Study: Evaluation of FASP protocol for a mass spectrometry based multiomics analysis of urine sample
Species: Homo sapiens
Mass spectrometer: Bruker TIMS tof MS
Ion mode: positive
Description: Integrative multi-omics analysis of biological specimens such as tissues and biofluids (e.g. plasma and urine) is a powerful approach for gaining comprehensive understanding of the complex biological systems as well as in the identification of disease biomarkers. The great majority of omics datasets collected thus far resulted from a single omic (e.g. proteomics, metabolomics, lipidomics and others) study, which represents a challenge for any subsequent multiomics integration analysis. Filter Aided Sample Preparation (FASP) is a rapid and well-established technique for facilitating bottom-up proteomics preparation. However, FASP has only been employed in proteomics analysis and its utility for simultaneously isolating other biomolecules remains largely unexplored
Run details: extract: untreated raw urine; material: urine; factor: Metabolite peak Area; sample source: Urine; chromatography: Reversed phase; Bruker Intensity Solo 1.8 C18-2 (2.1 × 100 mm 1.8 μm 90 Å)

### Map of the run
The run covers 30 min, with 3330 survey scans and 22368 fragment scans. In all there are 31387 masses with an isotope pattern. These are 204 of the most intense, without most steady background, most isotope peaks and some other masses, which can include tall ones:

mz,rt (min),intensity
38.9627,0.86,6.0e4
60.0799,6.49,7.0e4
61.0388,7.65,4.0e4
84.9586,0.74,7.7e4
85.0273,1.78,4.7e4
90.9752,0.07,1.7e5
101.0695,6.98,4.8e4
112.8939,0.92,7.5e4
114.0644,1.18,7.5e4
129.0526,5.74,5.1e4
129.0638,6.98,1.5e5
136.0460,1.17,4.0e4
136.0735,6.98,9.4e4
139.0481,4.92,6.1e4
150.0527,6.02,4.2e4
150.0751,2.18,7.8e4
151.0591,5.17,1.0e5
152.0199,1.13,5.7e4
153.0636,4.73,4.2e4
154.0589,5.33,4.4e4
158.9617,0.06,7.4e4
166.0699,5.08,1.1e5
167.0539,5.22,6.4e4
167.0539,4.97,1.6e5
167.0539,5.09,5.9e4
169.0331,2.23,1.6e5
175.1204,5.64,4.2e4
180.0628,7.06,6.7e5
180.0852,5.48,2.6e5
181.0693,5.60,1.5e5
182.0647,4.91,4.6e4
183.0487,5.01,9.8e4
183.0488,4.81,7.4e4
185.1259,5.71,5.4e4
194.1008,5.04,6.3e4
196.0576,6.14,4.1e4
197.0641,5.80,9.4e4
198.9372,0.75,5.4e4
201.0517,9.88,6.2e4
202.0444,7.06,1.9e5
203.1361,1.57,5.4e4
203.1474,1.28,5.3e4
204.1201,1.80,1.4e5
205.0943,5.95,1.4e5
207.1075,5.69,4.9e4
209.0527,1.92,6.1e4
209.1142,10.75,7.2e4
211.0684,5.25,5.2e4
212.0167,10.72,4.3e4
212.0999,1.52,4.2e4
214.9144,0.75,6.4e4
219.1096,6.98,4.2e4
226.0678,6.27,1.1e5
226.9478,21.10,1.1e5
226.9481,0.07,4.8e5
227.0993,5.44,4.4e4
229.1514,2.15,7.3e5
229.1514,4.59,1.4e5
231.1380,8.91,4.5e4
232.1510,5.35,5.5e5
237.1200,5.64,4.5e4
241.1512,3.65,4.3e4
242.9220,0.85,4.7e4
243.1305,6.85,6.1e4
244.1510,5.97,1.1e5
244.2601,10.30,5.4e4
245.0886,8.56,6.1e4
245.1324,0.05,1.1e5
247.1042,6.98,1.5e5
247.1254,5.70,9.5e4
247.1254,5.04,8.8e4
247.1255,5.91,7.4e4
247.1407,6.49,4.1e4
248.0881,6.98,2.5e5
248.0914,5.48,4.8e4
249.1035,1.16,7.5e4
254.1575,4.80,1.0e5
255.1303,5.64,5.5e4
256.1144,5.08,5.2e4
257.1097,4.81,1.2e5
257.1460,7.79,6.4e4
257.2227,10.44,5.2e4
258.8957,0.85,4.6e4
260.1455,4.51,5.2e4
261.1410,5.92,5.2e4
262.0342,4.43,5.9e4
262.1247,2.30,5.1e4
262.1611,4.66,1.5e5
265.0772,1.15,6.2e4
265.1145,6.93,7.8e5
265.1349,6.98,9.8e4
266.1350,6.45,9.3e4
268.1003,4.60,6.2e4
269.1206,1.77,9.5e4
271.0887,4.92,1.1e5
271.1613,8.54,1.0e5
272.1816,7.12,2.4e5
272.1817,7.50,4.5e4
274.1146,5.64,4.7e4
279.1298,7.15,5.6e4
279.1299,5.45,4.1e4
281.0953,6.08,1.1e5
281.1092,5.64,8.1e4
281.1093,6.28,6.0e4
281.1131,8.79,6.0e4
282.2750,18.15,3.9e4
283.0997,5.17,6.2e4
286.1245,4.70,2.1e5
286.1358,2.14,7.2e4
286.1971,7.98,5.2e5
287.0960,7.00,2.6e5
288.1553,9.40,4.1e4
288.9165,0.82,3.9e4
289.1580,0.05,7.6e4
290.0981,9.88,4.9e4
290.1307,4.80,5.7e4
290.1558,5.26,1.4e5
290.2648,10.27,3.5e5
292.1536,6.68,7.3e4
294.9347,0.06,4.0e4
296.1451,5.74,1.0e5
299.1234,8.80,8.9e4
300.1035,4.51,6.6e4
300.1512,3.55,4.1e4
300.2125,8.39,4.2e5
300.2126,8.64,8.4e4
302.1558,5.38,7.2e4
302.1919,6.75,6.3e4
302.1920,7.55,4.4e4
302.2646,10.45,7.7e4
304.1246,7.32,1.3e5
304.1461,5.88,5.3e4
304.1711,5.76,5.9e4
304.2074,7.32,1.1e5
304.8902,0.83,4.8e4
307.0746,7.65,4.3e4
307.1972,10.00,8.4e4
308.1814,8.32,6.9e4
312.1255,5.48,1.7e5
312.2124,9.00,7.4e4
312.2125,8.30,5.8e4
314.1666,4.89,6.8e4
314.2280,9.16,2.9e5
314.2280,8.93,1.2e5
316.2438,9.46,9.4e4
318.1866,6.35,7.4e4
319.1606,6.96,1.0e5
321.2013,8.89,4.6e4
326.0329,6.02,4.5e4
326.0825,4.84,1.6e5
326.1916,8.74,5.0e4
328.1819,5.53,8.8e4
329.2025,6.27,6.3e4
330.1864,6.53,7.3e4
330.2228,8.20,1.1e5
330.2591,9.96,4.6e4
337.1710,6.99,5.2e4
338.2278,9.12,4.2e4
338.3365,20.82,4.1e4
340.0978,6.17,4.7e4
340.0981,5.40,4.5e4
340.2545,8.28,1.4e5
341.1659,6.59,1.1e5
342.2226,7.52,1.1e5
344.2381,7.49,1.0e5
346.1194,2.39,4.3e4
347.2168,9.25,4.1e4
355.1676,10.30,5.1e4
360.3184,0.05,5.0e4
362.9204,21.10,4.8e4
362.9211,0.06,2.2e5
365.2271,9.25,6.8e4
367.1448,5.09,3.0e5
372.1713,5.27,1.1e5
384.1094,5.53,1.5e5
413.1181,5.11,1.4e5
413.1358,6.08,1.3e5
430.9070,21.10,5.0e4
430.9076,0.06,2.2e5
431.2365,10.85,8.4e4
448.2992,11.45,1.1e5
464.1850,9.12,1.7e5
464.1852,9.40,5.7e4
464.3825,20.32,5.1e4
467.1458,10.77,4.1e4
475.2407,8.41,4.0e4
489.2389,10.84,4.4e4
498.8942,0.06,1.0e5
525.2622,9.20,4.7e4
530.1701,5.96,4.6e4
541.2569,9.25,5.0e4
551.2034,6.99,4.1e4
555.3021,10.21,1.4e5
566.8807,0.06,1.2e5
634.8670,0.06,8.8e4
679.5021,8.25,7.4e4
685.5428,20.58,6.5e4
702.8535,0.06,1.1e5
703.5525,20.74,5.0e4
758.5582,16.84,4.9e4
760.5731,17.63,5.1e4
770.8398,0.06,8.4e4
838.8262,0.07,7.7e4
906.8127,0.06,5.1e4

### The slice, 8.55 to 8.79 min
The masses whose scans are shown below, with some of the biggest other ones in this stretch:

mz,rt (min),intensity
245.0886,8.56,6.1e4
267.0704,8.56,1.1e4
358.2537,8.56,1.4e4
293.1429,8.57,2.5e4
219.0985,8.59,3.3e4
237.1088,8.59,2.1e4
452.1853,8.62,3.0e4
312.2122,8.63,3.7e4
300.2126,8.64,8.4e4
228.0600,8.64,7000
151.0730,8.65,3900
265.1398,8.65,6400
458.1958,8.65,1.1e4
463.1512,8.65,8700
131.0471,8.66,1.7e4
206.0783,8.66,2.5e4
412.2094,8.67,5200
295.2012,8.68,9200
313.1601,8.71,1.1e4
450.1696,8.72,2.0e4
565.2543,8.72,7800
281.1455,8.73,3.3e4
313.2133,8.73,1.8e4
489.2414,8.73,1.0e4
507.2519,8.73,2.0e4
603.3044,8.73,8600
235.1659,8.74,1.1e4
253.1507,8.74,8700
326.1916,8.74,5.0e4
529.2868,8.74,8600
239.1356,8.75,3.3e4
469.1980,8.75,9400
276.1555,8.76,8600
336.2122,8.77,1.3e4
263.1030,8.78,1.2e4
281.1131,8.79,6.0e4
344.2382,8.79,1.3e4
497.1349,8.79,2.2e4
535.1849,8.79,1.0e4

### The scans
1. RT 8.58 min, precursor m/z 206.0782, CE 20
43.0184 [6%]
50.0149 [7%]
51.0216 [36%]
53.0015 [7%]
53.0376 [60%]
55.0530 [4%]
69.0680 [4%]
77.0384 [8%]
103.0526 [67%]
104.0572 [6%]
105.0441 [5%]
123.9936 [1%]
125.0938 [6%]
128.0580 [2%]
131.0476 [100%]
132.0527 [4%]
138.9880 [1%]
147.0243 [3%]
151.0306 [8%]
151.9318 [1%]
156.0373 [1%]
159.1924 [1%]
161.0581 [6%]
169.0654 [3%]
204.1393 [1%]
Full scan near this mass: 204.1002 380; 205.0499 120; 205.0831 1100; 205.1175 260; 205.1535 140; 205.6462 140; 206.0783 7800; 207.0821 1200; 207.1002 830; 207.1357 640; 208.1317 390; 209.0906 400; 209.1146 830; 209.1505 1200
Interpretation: Ion formula C11H12NO3+; adduct and structure open. Confidence 0.99.
Assigned peaks:
- 43.0184 = C2H3O+
- 51.0216 = C4H3+
- 53.0015 = C3HO+
- 53.0376 = C4H5+
- 55.0530 = C4H7+
- 77.0384 = C6H5+
- 103.0526 = C8H7+
- 131.0476 = C9H7O+ loss of C2H5NO2
- 161.0581 = C10H9O2+ loss of CH3NO

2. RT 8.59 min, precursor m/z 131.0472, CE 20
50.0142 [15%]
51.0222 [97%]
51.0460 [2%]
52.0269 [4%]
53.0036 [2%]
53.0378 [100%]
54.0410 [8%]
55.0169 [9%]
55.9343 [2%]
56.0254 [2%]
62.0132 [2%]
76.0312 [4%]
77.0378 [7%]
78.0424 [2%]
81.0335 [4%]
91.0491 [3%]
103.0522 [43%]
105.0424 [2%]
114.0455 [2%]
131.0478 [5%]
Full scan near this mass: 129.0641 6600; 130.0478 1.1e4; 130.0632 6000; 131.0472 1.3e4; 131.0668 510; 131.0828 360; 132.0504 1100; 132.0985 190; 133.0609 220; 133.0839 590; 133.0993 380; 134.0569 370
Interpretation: Comes out with scan 1, whose fragments include this mass, so it may be a piece broken off in the ion source. From this scan alone: Ion formula C9H7O+; adduct and structure open. Possibly formed in the source. Confidence 0.99.
Assigned peaks:
- 51.0222 = C4H3+ loss of C5H4O
- 55.0169 = C3H3O+ loss of C6H4
- 77.0378 = C6H5+ loss of C3H2O
- 81.0335 = C5H5O+ loss of C4H2
- 103.0522 = C8H7+ loss of CO
- 131.0478 = C9H7O+ (precursor)

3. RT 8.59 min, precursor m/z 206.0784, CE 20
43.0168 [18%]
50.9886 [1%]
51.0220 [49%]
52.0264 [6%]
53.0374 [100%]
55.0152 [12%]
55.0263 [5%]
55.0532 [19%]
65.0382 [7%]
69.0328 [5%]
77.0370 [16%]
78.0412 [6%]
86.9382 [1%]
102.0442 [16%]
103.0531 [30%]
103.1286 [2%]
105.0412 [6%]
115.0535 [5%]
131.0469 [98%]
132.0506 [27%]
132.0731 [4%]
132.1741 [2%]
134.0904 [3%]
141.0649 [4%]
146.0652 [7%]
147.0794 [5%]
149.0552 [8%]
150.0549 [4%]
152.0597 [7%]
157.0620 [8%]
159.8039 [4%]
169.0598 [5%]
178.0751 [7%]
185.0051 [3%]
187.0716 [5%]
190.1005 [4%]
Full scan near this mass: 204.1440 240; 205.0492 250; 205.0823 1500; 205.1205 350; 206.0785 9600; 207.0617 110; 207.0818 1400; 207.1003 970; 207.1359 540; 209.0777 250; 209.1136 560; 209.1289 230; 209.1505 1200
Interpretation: Ion formula C11H12NO3+; adduct and structure open. Confidence 0.99.
Assigned peaks:
- 43.0168 = C2H3O+
- 51.0220 = C4H3+
- 53.0374 = C4H5+
- 55.0532 = C4H7+
- 65.0382 = C5H5+
- 69.0328 = C4H5O+
- 77.0370 = C6H5+
- 103.0531 = C8H7+
- 115.0535 = C9H7+ loss of C2H5NO3
- 131.0469 = C9H7O+ loss of C2H5NO2
- 147.0794 = C10H11O+ loss of CHNO2
- 150.0549 = C8H8NO2+ loss of C3H4O

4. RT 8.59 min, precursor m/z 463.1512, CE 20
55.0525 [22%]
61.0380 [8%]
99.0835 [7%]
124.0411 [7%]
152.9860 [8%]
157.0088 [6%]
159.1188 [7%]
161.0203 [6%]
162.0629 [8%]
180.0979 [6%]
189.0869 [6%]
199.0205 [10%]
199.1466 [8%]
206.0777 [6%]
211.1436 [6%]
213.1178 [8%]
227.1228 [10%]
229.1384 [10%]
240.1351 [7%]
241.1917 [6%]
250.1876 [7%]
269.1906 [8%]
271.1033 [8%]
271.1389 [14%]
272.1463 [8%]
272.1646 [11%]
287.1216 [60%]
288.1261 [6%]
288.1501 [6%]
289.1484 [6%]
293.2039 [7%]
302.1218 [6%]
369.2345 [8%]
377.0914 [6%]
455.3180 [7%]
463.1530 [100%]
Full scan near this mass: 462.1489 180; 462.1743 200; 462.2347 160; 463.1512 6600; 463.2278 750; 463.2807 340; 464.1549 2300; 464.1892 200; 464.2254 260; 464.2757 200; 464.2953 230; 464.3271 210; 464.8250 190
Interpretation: Likely formula C21H28O10 ([M+Na]+, ion C21H28NaO10+). Confidence 0.82. Likely class: Organooxygen compounds. This ion alone may not settle the call.
Assigned peaks:
- 55.0525 = C4H7+
- 157.0088 = C4H6NaO5+
- 161.0203 = C7H6NaO3+
- 189.0869 = C10H14NaO2+
- 227.1228 = C10H20NaO4+
- 229.1384 = C10H22NaO4+
- 271.1033 = C9H19O9+
- 271.1389 = C10H23O8+
- 287.1216 = C15H20NaO4+
- 463.1530 = C21H28NaO10+ (precursor)

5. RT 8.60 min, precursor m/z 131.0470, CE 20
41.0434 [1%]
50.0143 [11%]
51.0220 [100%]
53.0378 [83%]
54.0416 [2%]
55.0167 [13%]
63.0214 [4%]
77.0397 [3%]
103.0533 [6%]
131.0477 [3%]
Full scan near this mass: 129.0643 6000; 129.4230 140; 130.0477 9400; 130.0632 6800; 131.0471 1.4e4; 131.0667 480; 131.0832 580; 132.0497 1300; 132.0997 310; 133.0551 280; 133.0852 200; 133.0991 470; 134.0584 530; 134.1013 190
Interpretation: Appears at about the same time as scan 1, whose fragments include this mass, so it may be a piece broken off in the ion source. From this scan alone: Ion formula C9H7O+; adduct and structure open. Possibly formed in the source. Confidence 0.99.
Assigned peaks:
- 51.0220 = C4H3+ loss of C5H4O
- 55.0167 = C3H3O+ loss of C6H4
- 103.0533 = C8H7+ loss of CO
- 131.0477 = C9H7O+ (precursor)

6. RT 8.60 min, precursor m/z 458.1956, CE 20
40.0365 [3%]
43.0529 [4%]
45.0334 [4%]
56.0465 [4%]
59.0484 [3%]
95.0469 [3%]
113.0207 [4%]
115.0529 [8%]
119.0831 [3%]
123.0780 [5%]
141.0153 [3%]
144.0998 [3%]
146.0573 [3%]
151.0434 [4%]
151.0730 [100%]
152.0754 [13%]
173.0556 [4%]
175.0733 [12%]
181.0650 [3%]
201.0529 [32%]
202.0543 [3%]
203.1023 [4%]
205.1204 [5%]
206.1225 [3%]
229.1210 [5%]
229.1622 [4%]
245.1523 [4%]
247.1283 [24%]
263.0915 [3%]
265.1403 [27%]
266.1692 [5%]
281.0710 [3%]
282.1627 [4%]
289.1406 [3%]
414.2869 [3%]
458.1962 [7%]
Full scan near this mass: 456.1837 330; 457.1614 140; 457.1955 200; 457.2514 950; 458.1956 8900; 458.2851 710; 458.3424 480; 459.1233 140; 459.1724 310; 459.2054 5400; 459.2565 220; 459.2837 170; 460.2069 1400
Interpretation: Appears at about the same time as scan 4, and together they fit one molecule, C21H28O10, as [M+Na]+ there and [M+NH4]+ here. That would make the ion C21H32NO10+.
Possible structures for C21H28O10 [M+NH4]+ (probability):
- gamma-CEHC glucuronide, Cc1c(OC2OC(C(=O)O)C(O)C(O)C2O)cc2c(c1C)OC(C)(CCC(=O)O)CC2: 0.11
- not listed: 0.89
Assigned peaks:
- 43.0529 = C3H7+
- 115.0529 = C9H7+
- 123.0780 = C8H11O+
- 151.0730 = C9H11O2+
- 175.0733 = C11H11O2+
- 201.0529 = C12H9O3+
- 205.1204 = C13H17O2+
- 229.1210 = C15H17O2+
- 265.1403 = C15H21O4+
- 458.1962 = C21H32NO10+ (precursor)

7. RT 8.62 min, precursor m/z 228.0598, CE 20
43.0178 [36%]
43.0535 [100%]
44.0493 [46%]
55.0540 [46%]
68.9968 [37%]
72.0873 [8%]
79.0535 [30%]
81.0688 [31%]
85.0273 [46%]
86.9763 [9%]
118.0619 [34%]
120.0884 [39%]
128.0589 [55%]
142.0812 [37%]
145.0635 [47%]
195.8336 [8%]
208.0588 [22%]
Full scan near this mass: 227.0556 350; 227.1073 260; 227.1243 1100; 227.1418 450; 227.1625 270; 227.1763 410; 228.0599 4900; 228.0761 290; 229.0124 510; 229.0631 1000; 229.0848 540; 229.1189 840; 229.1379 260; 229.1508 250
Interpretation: [M+Na]+ of C11H11NO3; a weak lead is N-Cinnamoylglycine, O=C(O)CNC(=O)C=Cc1ccccc1 or something close to it. This ion alone may not settle the call. Confidence 0.54.
Assigned peaks:
- 43.0178 = C2H3O+
- 43.0535 = C3H7+
- 44.0493 = C2H6N+
- 55.0540 = C4H7+
- 68.9968 = C3HO2+
- 79.0535 = C6H7+

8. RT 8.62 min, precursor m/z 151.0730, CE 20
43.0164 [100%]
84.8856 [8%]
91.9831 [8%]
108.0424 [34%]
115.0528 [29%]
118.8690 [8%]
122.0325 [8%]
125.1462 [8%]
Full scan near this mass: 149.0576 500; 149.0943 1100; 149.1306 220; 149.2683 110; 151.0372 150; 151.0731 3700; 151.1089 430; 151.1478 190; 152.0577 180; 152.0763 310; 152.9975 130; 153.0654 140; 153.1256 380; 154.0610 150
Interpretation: Ion formula C9H11O2+; adduct and structure open. A better scan would help confirm this. Confidence 0.94.
Assigned peaks:
- 43.0164 = C2H3O+
- 115.0528 = C9H7+ loss of 2 H2O

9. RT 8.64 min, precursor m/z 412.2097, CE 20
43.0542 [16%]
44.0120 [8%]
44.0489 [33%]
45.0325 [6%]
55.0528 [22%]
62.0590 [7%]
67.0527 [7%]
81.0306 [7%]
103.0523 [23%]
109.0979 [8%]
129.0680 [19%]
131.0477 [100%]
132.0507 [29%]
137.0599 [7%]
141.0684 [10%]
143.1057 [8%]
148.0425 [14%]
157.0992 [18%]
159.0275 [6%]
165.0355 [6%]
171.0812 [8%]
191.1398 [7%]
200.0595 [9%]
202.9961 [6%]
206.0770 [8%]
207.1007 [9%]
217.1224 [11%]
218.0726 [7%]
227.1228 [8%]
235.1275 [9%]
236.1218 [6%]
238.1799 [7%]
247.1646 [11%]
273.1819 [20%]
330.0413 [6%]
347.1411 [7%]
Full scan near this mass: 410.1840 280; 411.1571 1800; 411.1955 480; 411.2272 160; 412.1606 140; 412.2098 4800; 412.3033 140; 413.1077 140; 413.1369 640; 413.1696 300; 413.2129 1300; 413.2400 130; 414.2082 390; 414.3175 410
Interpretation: Low-mass fragments fit 62.0590 C2H8NO+, 55.0528 C4H7+, 45.0325 C2H5O+, 44.0489 C2H6N+, 43.0542 C3H7+. No formula scored well. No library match.

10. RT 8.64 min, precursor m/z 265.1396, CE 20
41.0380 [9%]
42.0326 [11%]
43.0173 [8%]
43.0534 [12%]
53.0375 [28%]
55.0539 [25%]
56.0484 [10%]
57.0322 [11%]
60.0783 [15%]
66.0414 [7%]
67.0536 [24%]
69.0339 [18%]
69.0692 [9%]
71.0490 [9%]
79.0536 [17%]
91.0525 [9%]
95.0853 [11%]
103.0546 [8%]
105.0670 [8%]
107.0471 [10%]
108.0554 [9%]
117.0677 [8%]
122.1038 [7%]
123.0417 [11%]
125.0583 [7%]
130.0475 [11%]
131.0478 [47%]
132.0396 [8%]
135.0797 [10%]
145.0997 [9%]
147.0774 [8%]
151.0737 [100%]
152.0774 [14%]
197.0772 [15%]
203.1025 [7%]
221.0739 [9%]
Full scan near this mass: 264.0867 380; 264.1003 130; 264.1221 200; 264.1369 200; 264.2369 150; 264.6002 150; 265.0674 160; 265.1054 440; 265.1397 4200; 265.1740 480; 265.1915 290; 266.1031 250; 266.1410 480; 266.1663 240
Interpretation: Ion formula C15H21O4+; adduct and structure open. A better scan would help confirm this. Confidence 0.96.
Possible structures for C15H20O4 [M+H]+ (probability):
- Gamma-CEHC, Cc1c(O)cc2c(c1C)OC(C)(CCC(=O)O)CC2: 0.08
- Cc1cc(O)c(C)c2c1OC(C)(CCC(=O)O)CC2: 0.06
- not listed: 0.86
Assigned peaks:
- 41.0380 = C3H5+
- 43.0173 = C2H3O+
- 43.0534 = C3H7+
- 53.0375 = C4H5+
- 55.0539 = C4H7+
- 57.0322 = C3H5O+
- 67.0536 = C5H7+
- 69.0339 = C4H5O+
- 69.0692 = C5H9+
- 71.0490 = C4H7O+
- 79.0536 = C6H7+
- 91.0525 = C7H7+
- 95.0853 = C7H11+
- 103.0546 = C8H7+
- 107.0471 = C7H7O+
- 117.0677 = C9H9+
- 123.0417 = C7H7O2+
- 125.0583 = C7H9O2+
- 131.0478 = C9H7O+
- 135.0797 = C9H11O+
- 145.0997 = C11H13+
- 151.0737 = C9H11O2+

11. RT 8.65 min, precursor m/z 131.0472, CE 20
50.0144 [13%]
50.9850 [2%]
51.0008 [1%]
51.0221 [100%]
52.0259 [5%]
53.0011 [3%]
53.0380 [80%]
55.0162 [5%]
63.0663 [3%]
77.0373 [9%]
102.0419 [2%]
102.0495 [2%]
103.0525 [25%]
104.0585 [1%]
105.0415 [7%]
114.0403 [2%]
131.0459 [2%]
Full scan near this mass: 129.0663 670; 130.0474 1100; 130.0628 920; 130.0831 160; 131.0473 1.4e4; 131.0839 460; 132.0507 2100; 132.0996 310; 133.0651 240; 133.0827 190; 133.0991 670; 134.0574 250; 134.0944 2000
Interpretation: Comes out with scan 1, which has this ion among its fragments, so it may be a piece broken off in the ion source. Going by this scan only: Ion formula C9H7O+; adduct and structure open. Possibly formed in the source. Confidence 0.99.
Assigned peaks:
- 51.0221 = C4H3+ loss of C5H4O
- 55.0162 = C3H3O+ loss of C6H4
- 77.0373 = C6H5+ loss of C3H2O
- 103.0525 = C8H7+ loss of CO

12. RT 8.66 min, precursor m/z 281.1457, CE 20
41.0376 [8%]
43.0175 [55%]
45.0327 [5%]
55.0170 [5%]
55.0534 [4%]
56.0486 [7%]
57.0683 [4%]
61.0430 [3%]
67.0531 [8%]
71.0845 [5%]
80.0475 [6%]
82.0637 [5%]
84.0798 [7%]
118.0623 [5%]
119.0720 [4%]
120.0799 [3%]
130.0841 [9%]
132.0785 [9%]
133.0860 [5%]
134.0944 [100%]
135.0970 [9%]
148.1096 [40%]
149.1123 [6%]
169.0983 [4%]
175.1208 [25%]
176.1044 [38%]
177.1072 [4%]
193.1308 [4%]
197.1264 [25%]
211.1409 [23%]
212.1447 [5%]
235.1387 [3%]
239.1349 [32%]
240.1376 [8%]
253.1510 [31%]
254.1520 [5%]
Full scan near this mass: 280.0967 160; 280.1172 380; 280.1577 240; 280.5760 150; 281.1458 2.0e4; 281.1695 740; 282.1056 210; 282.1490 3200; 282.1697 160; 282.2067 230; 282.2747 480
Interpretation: Ion formula C14H21N2O4+; adduct and structure open. Confidence 0.93. Likely class: Carboxylic acids and derivatives. A better scan would help confirm this.
Possible structures for C14H20N2O4 [M+H]+ (probability):
- CC(=O)NC(CCCCn1c(C)ccc1C=O)C(=O)O (in silico): 0.11
- CC(=O)NC1C=CC(CCC(NC(C)=O)C(=O)O)C=C1: 0.07
- CC(=O)NC(CCCCn1cccc1C(C)=O)C(=O)O (in silico): 0.03
- not listed: 0.79
Assigned peaks:
- 41.0376 = C3H5+
- 43.0175 = C2H3O+
- 45.0327 = C2H5O+
- 55.0170 = C3H3O+
- 55.0534 = C4H7+
- 56.0486 = C3H6N+
- 57.0683 = C4H9+
- 67.0531 = C5H7+
- 71.0845 = C5H11+
- 80.0475 = C5H6N+
- 82.0637 = C5H8N+
- 84.0798 = C5H10N+
- 130.0841 = C6H12NO2+
- 132.0785 = C9H10N+
- 134.0944 = C9H12N+
- 148.1096 = C10H14N+
- 175.1208 = C11H15N2+
- 176.1044 = C11H14NO+
- 197.1264 = C10H17N2O2+ loss of C4H4O2
- 211.1409 = C11H19N2O2+ loss of C3H2O2
- 253.1510 = C13H21N2O3+ loss of CO

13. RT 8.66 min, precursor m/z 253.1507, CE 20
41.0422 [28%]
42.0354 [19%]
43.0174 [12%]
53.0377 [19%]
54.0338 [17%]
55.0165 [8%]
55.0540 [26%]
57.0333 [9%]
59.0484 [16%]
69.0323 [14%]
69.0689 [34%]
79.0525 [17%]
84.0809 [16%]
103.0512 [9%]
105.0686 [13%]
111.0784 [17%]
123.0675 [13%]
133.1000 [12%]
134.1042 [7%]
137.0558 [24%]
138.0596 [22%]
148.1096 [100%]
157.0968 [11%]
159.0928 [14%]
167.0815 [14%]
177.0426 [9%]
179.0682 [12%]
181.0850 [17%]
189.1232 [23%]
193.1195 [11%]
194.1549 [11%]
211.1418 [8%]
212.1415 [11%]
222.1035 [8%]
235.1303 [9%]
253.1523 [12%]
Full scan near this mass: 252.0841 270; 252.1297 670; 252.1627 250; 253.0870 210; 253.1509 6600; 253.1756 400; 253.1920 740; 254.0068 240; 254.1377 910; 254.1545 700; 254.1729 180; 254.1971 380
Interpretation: Appears at about the same time as scan 12, whose fragments include this mass, so it may be a piece formed before the scan. From this scan alone: Low-mass fragments fit 84.0809 C5H10N+, 69.0689 C5H9+, 59.0484 C3H7O+, 57.0333 C3H5O+, 55.0540 C4H7+, 55.0165 C3H3O+, 54.0338 C3H4N+, 43.0174 C2H3O+, 42.0354 C2H4N+. Often a marker: 84.0809 (lysine or pipecolate immonium); isomers are possible. Candidate ion formulas, none certain: C13H21N2O3+, score 0.08. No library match.

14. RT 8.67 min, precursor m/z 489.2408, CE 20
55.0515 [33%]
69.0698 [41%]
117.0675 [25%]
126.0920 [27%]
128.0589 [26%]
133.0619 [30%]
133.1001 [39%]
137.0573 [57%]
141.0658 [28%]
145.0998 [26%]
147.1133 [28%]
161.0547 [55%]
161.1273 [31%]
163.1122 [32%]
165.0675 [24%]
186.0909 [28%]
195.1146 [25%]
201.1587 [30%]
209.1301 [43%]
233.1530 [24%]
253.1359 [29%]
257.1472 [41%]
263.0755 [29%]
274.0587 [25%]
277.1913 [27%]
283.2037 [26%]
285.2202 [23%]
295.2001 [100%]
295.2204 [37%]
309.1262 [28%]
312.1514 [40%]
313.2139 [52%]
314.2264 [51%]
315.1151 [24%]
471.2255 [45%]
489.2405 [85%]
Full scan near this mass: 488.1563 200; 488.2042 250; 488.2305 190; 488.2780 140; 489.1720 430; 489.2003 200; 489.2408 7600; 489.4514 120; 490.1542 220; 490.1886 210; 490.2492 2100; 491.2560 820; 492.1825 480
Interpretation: Tentative composition C27H37O8+. This ion alone may not settle the call. Some main peaks are unassigned, so the spectrum may be mixed.

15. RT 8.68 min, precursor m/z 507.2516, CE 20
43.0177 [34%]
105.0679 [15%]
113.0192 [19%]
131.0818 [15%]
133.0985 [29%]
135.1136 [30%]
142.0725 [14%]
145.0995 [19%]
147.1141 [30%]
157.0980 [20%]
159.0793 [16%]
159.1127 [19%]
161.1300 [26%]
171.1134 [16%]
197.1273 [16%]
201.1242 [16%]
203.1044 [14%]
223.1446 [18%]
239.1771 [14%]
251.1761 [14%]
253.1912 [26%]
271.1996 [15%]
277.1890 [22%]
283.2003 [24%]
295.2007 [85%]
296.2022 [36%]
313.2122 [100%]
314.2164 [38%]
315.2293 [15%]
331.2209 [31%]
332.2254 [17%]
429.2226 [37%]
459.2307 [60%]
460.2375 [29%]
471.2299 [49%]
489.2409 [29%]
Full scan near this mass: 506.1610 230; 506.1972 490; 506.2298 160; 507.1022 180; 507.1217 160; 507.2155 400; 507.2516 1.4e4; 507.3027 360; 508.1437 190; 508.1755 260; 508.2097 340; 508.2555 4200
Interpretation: Tentative composition C27H39O9+. This ion alone may not settle the call. Confidence 0.60.
Assigned peaks:
- 43.0177 = C2H3O+
- 105.0679 = C8H9+
- 145.0995 = C11H13+
- 159.0793 = C11H11O+
- 161.1300 = C12H17+
- 201.1242 = C14H17O+
- 203.1044 = C13H15O2+
- 223.1446 = C17H19+
- 239.1771 = C18H23+
- 251.1761 = C19H23+
- 253.1912 = C19H25+
- 295.2007 = C21H27O+
- 313.2122 = C21H29O2+
- 315.2293 = C21H31O2+
- 429.2226 = C25H33O6+ loss of C2H6O3
- 459.2307 = C26H35O7+ loss of CH4O2
- 471.2299 = C27H35O7+ loss of 2 H2O
- 489.2409 = C27H37O8+ loss of H2O

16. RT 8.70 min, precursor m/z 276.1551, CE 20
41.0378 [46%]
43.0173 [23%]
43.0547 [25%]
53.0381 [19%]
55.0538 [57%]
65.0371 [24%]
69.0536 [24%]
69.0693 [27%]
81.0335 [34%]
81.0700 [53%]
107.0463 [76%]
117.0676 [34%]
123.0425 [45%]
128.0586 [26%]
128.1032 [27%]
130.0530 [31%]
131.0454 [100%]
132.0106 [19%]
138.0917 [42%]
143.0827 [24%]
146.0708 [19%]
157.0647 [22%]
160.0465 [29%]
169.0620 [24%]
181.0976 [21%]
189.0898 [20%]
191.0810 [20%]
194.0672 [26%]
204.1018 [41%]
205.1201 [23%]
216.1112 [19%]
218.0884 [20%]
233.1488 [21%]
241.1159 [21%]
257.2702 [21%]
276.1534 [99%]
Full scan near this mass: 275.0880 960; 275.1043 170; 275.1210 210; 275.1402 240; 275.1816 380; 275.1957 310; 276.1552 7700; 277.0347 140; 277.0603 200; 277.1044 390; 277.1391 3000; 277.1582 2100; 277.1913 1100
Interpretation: Level 4: C12H18N7O+.
Assigned peaks:
- 41.0378 = C3H5+
- 43.0173 = C2H3O+
- 43.0547 = C3H7+
- 53.0381 = C4H5+
- 55.0538 = C4H7+
- 65.0371 = C5H5+
- 69.0693 = C5H9+
- 81.0335 = C5H5O+
- 81.0700 = C6H9+
- 138.0917 = C8H12NO+
- 146.0708 = C8H8N3+
- 233.1488 = C11H17N6+ loss of HNCO
- 241.1159 = C12H13N6+ loss of H2O + NH3
- 276.1534 = C12H18N7O+ (precursor)

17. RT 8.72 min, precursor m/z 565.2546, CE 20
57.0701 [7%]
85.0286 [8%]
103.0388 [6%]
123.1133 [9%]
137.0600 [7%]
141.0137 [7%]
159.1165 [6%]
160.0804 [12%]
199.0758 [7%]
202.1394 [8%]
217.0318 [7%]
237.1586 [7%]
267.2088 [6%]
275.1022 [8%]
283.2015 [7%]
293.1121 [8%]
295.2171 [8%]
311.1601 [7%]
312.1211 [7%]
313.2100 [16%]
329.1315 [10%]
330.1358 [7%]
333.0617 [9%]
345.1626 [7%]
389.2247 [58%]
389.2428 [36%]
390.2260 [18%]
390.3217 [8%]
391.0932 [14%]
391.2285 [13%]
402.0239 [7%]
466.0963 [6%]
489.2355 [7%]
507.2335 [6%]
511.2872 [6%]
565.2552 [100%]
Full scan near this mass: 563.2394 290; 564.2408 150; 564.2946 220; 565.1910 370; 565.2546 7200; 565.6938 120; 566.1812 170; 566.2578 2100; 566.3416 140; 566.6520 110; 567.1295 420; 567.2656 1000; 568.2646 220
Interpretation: Tentative composition C27H42NaO11+. This ion alone may not settle the call. Confidence 0.72.
Assigned peaks:
- 57.0701 = C4H9+
- 85.0286 = C4H5O2+
- 103.0388 = C4H7O3+
- 137.0600 = C8H9O2+
- 141.0137 = C4H6NaO4+
- 159.1165 = C12H15+
- 199.0758 = C13H11O2+
- 311.1601 = C18H24NaO3+
- 313.2100 = C19H30NaO2+
- 329.1315 = C17H22NaO5+
- 345.1626 = C18H26NaO5+
- 389.2247 = C21H34NaO5+
- 489.2355 = C23H37O11+ loss of C4H5Na
- 565.2552 = C27H42NaO11+ (precursor)

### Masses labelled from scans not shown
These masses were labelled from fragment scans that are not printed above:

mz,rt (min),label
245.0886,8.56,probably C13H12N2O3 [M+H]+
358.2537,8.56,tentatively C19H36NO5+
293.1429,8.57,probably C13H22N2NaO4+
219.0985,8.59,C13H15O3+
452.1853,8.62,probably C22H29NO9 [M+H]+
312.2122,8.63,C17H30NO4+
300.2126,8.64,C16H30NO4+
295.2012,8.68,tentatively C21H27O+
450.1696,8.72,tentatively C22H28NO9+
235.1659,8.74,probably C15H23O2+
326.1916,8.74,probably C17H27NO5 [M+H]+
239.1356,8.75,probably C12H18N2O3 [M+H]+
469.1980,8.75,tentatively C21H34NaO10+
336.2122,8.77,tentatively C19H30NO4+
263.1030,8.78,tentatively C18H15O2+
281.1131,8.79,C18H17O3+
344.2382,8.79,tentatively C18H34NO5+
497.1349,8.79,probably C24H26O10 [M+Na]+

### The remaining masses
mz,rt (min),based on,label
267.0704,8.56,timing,probably [M+Na]+ of the molecule that gives 245.0886 (C13H12N2O3)
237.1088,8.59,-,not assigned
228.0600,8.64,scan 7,"tentatively N-Cinnamoylglycine or an isomer, C11H11NO3 [M+Na]+"
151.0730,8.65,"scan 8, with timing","C9H11O2+, probably an in-source fragment of the molecule that gives 458.1958 (C21H28O10)"
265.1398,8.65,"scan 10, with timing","C15H21O4+, probably an in-source fragment of the molecule that gives 458.1958 (C21H28O10)"
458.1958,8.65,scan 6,probably C21H28O10 [M+NH4]+
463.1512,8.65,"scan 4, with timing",probably [M+Na]+ of the molecule that gives 458.1958 (C21H28O10)
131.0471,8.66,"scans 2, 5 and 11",C9H7O+
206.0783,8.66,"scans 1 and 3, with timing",probably [M+H]+ of the molecule that gives 228.0600 (tentatively N-Cinnamoylglycine or an isomer)
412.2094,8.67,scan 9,not assigned
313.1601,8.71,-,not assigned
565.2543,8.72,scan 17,tentatively C27H42NaO11+
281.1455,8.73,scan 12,probably C14H21N2O4+
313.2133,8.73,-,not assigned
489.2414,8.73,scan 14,tentatively C27H37O8+ (the spectrum may be mixed)
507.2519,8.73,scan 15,tentatively C27H39O9+
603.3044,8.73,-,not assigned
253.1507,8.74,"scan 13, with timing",probably an in-source fragment of the molecule that gives 281.1455 (C14H21N2O4+)
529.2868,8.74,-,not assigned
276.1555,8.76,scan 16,C12H18N7O+
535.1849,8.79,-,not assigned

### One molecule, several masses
- At 8.56 min, 2 masses probably come from one molecule, C13H12N2O3: 245.0886 [M+H]+ and 267.0704 [M+Na]+.
- At 8.64 min, 2 masses probably come from one molecule, tentatively N-Cinnamoylglycine or an isomer (C11H11NO3): 228.0600 [M+Na]+ and 206.0783 [M+H]+.
- At 8.65 min, 4 masses probably come from one molecule, C21H28O10: 458.1958 [M+NH4]+, 463.1512 [M+Na]+, 151.0730 fragment and 265.1398 fragment.